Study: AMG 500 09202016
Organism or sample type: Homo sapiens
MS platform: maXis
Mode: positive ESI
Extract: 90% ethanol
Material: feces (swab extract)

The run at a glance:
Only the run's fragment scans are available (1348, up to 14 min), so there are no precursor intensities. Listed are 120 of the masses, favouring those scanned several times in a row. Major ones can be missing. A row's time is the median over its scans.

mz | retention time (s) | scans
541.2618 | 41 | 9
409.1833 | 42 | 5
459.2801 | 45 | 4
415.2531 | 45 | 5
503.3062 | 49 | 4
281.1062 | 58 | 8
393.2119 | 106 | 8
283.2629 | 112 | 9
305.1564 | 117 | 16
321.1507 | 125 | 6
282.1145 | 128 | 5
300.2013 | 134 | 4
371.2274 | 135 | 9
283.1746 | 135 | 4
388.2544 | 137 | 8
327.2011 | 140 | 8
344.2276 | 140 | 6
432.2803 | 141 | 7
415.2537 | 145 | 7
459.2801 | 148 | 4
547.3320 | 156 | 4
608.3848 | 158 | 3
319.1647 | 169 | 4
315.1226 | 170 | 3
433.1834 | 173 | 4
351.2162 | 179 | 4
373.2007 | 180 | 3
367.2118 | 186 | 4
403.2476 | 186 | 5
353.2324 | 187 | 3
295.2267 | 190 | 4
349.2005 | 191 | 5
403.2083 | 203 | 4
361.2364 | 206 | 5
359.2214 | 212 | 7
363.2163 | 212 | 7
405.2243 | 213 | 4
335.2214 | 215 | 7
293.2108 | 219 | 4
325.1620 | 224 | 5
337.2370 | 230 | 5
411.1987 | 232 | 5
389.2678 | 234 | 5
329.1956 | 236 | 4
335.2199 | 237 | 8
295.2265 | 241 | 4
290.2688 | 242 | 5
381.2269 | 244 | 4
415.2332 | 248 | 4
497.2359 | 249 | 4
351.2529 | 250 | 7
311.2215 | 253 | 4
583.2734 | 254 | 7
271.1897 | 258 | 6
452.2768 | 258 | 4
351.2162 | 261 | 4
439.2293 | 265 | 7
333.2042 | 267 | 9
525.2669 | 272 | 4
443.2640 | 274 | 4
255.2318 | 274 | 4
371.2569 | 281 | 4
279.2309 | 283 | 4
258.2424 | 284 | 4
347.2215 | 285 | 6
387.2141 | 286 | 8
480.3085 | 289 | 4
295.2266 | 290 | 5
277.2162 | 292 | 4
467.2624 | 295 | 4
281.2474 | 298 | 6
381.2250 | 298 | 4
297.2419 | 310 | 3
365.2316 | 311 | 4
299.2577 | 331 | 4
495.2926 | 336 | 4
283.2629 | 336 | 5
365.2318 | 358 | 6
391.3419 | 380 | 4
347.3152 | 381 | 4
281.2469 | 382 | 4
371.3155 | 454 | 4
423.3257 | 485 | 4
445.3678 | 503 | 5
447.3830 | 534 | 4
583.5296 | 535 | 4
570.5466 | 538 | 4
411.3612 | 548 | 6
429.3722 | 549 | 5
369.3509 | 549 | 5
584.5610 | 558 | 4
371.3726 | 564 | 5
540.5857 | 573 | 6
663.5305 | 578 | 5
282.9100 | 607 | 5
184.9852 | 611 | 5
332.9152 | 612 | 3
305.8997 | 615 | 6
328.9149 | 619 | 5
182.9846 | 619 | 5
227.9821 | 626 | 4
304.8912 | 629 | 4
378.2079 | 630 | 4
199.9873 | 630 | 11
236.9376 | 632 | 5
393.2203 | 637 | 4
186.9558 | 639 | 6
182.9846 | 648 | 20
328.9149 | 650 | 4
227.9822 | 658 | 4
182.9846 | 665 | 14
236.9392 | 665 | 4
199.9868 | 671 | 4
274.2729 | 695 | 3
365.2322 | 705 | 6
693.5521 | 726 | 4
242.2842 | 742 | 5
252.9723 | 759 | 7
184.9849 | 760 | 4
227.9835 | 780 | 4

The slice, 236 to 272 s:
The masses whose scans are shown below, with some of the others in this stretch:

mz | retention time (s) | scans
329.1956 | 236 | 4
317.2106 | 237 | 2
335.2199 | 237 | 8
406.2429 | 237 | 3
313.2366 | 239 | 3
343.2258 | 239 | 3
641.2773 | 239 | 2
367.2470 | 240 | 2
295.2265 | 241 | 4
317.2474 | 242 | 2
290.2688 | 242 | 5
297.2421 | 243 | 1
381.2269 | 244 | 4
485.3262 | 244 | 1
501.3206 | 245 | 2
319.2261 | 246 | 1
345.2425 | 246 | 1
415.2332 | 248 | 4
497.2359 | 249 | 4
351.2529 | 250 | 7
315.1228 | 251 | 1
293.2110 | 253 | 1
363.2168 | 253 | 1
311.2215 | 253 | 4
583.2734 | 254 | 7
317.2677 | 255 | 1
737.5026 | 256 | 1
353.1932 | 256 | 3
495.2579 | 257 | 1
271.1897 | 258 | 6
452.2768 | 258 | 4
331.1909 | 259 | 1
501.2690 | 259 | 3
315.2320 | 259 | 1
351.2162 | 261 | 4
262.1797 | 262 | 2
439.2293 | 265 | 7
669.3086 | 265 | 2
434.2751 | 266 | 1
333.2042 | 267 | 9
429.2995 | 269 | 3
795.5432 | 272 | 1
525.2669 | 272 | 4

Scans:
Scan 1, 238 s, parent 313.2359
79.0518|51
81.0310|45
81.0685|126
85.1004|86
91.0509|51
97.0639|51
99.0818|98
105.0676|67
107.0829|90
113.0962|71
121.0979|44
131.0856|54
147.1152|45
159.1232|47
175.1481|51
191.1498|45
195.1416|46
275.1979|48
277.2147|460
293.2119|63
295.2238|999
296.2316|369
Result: Ion C18H33O4+, likely [M+H]+ of C18H32O4; structure open.

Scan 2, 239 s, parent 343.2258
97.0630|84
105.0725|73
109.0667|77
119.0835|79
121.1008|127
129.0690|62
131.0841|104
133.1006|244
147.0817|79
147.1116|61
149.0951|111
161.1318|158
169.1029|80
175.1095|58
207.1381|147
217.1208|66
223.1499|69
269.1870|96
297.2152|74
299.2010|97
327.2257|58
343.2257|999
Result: Ion formula C22H31O3+; adduct and structure open.

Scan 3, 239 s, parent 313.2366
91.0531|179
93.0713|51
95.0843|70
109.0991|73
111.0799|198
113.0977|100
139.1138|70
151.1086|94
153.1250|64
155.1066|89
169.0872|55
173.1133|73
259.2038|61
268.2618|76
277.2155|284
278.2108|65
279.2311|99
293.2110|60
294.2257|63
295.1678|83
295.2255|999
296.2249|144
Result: Mass differences fit H2O to 295.2255, 2 H2O to 277.2155. Ion C18H33O4+, likely [M+H]+ of C18H32O4; structure open.

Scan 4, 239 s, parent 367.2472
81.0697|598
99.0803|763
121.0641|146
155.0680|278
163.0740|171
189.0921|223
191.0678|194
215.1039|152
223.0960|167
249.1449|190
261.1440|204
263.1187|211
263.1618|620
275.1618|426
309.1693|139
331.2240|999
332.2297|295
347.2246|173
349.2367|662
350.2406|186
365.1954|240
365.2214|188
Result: Mass differences fit H2O to 349.2367, 2 H2O to 331.2240. Ion C21H35O5+, likely [M+H]+ of C21H34O5; structure open.

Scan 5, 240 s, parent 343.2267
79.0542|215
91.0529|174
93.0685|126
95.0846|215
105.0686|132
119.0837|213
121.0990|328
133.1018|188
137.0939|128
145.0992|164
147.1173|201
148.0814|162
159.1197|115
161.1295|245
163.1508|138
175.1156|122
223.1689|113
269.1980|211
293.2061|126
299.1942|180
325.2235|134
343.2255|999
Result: Ion formula C22H31O3+; adduct and structure open. This scan alone may not settle the call.

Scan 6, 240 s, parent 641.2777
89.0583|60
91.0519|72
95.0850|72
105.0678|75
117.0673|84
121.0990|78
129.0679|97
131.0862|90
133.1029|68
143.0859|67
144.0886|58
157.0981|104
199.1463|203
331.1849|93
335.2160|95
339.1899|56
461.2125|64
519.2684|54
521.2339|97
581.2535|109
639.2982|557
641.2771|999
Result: Mass differences fit C2H4O2 to 581.2535, C6H12O6 to 461.2125. Small ions: 95.0850 C7H11+, 89.0583 C4H9O2+.

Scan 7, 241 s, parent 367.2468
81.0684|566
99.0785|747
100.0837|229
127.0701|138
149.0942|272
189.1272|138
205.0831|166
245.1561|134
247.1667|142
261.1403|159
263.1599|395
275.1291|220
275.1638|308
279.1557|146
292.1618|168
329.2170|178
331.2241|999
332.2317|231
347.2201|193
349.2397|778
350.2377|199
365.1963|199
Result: Mass differences fit 2 H2O to 331.2241. Ion C21H35O5+, likely [M+H]+ of C21H34O5; structure open. Much of the strong signal is not assigned to this ion.

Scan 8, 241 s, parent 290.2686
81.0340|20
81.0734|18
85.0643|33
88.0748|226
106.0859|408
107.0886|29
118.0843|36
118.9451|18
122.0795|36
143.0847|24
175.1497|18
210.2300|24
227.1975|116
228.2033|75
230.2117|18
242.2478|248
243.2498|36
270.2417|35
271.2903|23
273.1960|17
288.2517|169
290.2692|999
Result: Ion formula C16H36NO3+; adduct and structure open.

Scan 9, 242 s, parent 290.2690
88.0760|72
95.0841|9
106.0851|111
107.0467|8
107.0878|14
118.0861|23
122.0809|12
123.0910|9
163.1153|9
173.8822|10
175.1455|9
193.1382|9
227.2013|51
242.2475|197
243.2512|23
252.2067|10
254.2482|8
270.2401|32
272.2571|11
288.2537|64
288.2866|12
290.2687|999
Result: Ion formula C16H36NO3+; adduct and structure open.

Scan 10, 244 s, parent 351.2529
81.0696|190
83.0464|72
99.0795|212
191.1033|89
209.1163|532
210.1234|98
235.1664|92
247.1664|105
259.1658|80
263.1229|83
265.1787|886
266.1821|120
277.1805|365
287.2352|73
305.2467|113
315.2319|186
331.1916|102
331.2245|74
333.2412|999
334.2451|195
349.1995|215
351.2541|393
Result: Ion C21H35O4+, likely [M+H]+ of C21H34O4; structure open.

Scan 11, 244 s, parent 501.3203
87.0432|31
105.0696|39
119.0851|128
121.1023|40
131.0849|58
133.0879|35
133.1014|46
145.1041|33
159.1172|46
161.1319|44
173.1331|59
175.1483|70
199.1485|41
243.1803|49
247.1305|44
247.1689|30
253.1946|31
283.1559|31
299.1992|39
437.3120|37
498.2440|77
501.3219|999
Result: Small ions: 161.1319 C12H17+, 131.0849 C10H11+, 119.0851 C9H11+, 105.0696 C8H9+, 87.0432 C4H7O2+.

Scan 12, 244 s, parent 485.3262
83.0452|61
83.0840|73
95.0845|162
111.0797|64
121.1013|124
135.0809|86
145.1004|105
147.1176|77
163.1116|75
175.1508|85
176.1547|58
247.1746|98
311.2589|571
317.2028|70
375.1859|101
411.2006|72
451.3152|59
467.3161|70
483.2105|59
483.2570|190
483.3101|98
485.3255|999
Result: Best ion formula, uncertain: C30H45O5+.

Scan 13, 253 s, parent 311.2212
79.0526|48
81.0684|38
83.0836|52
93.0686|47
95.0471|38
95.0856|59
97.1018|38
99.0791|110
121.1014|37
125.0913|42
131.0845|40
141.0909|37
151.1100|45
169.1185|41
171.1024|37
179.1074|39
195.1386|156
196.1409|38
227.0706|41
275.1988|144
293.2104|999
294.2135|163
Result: Ion formula C18H31O4+; adduct and structure open.

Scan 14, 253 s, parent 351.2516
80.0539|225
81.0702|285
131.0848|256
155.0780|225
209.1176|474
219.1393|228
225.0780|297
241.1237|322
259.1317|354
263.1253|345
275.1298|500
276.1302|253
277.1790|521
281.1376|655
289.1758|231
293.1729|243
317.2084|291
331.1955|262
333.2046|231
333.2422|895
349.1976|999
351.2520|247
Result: Best ion formula, uncertain: C21H35O4+.

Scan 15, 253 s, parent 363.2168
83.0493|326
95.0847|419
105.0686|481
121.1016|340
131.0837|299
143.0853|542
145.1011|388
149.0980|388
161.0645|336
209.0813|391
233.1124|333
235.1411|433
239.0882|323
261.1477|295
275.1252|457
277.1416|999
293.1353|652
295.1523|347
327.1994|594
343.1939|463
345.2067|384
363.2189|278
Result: Mass differences fit C5H8 to 295.1523. Ion C21H31O5+, likely [M+H]+ of C21H30O5; structure open.
Candidates for C21H30O5 [M+H]+, with the chance of each:
- 17,21-dihydroxy-5beta-pregnane-3,11,20-trione, CC12CCC(=O)CC1CCC1C2C(=O)CC2(C)C1CCC2(O)C(=O)CO 0.31
- 5beta-Dihydroaldosterone, CC12CCC(=O)CC1CCC1C2C(O)CC2(C=O)C(C(=O)CO)CCC12 0.06
- not listed 0.63

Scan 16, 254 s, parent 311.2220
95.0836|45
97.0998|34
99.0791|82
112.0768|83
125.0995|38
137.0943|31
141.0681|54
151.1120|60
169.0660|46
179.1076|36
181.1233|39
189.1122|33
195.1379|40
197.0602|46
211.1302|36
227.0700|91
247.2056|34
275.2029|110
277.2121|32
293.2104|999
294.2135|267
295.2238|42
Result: Mass differences fit H2O to 293.2104. Ion C18H31O4+, likely [M+H]+ of C18H30O4; structure open.

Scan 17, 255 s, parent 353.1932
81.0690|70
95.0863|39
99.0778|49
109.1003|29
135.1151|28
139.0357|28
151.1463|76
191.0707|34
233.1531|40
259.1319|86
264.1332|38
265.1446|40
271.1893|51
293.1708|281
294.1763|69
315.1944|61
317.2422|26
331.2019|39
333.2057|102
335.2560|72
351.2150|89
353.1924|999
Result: Mass differences fit C2H4O2 to 293.1708. Best ion formula, uncertain: C17H30NaO6+.

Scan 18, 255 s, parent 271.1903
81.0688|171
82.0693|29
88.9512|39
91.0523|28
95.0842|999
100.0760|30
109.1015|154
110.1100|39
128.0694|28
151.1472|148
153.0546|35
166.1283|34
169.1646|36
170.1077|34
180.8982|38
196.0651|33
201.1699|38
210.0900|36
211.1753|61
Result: Ion formula C15H27O4+; adduct and structure open. This scan alone may not settle the call.

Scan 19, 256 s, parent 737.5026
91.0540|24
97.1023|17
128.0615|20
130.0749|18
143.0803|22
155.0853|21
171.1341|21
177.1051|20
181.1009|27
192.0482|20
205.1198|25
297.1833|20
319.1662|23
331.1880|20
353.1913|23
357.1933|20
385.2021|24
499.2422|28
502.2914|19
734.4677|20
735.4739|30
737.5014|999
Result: Best ion formula, uncertain: C36H74NaO13+. This ion alone may not settle the call.

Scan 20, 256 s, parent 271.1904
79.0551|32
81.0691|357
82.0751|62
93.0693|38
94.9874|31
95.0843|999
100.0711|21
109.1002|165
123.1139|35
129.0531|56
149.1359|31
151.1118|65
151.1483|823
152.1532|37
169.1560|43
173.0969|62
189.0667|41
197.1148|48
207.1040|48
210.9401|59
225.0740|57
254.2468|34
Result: Ion formula C15H27O4+; adduct and structure open. This scan alone may not settle the call.

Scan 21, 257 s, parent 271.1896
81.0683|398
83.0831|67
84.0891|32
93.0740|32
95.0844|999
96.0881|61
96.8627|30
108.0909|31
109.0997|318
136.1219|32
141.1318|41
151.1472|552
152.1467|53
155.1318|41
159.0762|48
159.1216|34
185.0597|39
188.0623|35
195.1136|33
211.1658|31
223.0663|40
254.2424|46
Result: Ion formula C15H27O4+; adduct and structure open. This scan alone may not settle the call.

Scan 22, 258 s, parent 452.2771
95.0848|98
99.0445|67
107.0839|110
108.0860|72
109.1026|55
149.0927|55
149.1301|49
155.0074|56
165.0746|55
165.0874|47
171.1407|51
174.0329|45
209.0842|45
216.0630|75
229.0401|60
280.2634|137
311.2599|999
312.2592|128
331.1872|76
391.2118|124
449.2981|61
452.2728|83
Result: Ion formula C21H43NO7P+; adduct and structure open.

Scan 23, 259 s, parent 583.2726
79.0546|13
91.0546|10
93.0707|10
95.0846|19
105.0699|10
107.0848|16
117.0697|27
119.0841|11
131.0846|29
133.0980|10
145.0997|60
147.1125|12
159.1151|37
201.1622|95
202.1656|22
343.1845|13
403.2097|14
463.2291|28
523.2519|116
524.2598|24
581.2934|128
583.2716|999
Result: Mass differences fit C6H12O6 to 403.2097. Small ions: 159.1151 C12H15+, 145.0997 C11H13+, 131.0846 C10H11+, 117.0697 C9H9+, 95.0846 C7H11+.

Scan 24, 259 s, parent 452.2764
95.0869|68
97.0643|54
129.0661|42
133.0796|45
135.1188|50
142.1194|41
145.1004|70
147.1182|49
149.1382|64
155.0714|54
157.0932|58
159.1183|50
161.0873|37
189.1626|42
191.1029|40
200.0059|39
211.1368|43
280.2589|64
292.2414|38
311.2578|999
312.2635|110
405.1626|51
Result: Lipid: LPE 16:1 (C21H42NO7P, [M+H]+). Double-bond position and branching are not determined.

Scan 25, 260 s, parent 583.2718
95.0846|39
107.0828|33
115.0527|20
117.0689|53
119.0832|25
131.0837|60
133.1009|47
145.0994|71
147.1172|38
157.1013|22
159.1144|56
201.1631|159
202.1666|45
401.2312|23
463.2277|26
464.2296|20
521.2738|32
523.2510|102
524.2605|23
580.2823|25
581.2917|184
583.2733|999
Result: Mass differences fit C2H4O2 to 523.2510. Small ions: 133.1009 C10H13+, 117.0689 C9H9+, 115.0527 C9H7+, 95.0846 C7H11+.

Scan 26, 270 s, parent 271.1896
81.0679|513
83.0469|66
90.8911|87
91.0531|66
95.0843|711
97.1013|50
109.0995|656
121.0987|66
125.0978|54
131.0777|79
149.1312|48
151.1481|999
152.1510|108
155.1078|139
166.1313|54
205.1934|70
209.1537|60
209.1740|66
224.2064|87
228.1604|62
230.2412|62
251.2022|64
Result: Ion C15H27O4+, likely [M+H]+ of C15H26O4; structure open. This scan alone may not settle the call.

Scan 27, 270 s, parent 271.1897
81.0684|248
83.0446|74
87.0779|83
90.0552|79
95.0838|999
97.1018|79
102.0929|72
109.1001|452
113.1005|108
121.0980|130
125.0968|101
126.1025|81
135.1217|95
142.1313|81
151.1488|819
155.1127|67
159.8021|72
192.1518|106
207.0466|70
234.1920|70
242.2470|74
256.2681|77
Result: Ion formula C15H27O4+; adduct and structure open. This scan alone may not settle the call.

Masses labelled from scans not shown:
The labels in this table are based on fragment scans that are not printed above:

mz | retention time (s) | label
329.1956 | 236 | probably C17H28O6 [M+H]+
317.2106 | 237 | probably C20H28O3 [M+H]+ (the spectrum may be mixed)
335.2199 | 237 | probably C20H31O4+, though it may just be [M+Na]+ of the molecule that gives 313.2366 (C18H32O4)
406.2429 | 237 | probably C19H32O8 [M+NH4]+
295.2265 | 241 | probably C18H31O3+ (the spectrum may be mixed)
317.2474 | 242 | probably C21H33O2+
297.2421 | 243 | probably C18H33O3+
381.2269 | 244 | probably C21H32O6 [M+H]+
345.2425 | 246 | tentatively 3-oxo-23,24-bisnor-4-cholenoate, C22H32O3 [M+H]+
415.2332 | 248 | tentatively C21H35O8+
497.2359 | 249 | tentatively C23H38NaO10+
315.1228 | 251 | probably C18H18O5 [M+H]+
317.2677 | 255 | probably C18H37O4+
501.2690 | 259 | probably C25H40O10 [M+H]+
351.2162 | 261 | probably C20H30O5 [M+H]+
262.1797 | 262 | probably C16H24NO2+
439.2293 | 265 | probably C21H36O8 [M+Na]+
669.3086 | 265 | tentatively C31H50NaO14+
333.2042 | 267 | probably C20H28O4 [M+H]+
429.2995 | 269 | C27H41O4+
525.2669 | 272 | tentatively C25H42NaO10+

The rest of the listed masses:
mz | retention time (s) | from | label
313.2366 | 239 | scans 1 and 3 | probably C18H32O4 [M+H]+
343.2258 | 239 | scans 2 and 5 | probably C22H31O3+
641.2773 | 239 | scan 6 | unknown
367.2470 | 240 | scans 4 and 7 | probably C21H34O5 [M+H]+
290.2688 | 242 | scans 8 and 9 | C16H36NO3+
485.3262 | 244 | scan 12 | tentatively C30H45O5+
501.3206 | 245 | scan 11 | unknown
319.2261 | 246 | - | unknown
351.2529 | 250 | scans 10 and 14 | probably C21H34O4 [M+H]+
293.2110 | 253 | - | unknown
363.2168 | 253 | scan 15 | probably C21H30O5 [M+H]+
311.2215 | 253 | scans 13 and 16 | probably C18H30O4 [M+H]+
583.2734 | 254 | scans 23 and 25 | unknown
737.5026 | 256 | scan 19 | tentatively C36H74NaO13+
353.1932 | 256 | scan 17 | tentatively C17H30NaO6+
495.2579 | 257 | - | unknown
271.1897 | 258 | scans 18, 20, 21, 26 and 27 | probably C15H26O4 [M+H]+
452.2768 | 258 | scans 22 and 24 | LPE 16:1, C21H42NO7P [M+H]+
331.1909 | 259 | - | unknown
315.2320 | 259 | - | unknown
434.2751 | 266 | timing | probably [M+NH4]+ of the molecule that gives 439.2293 (C21H36O8)
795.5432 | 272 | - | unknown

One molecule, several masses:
- At 265 s, 2 masses probably come from one molecule, C21H36O8: 439.2293 [M+Na]+ and 434.2751 [M+NH4]+.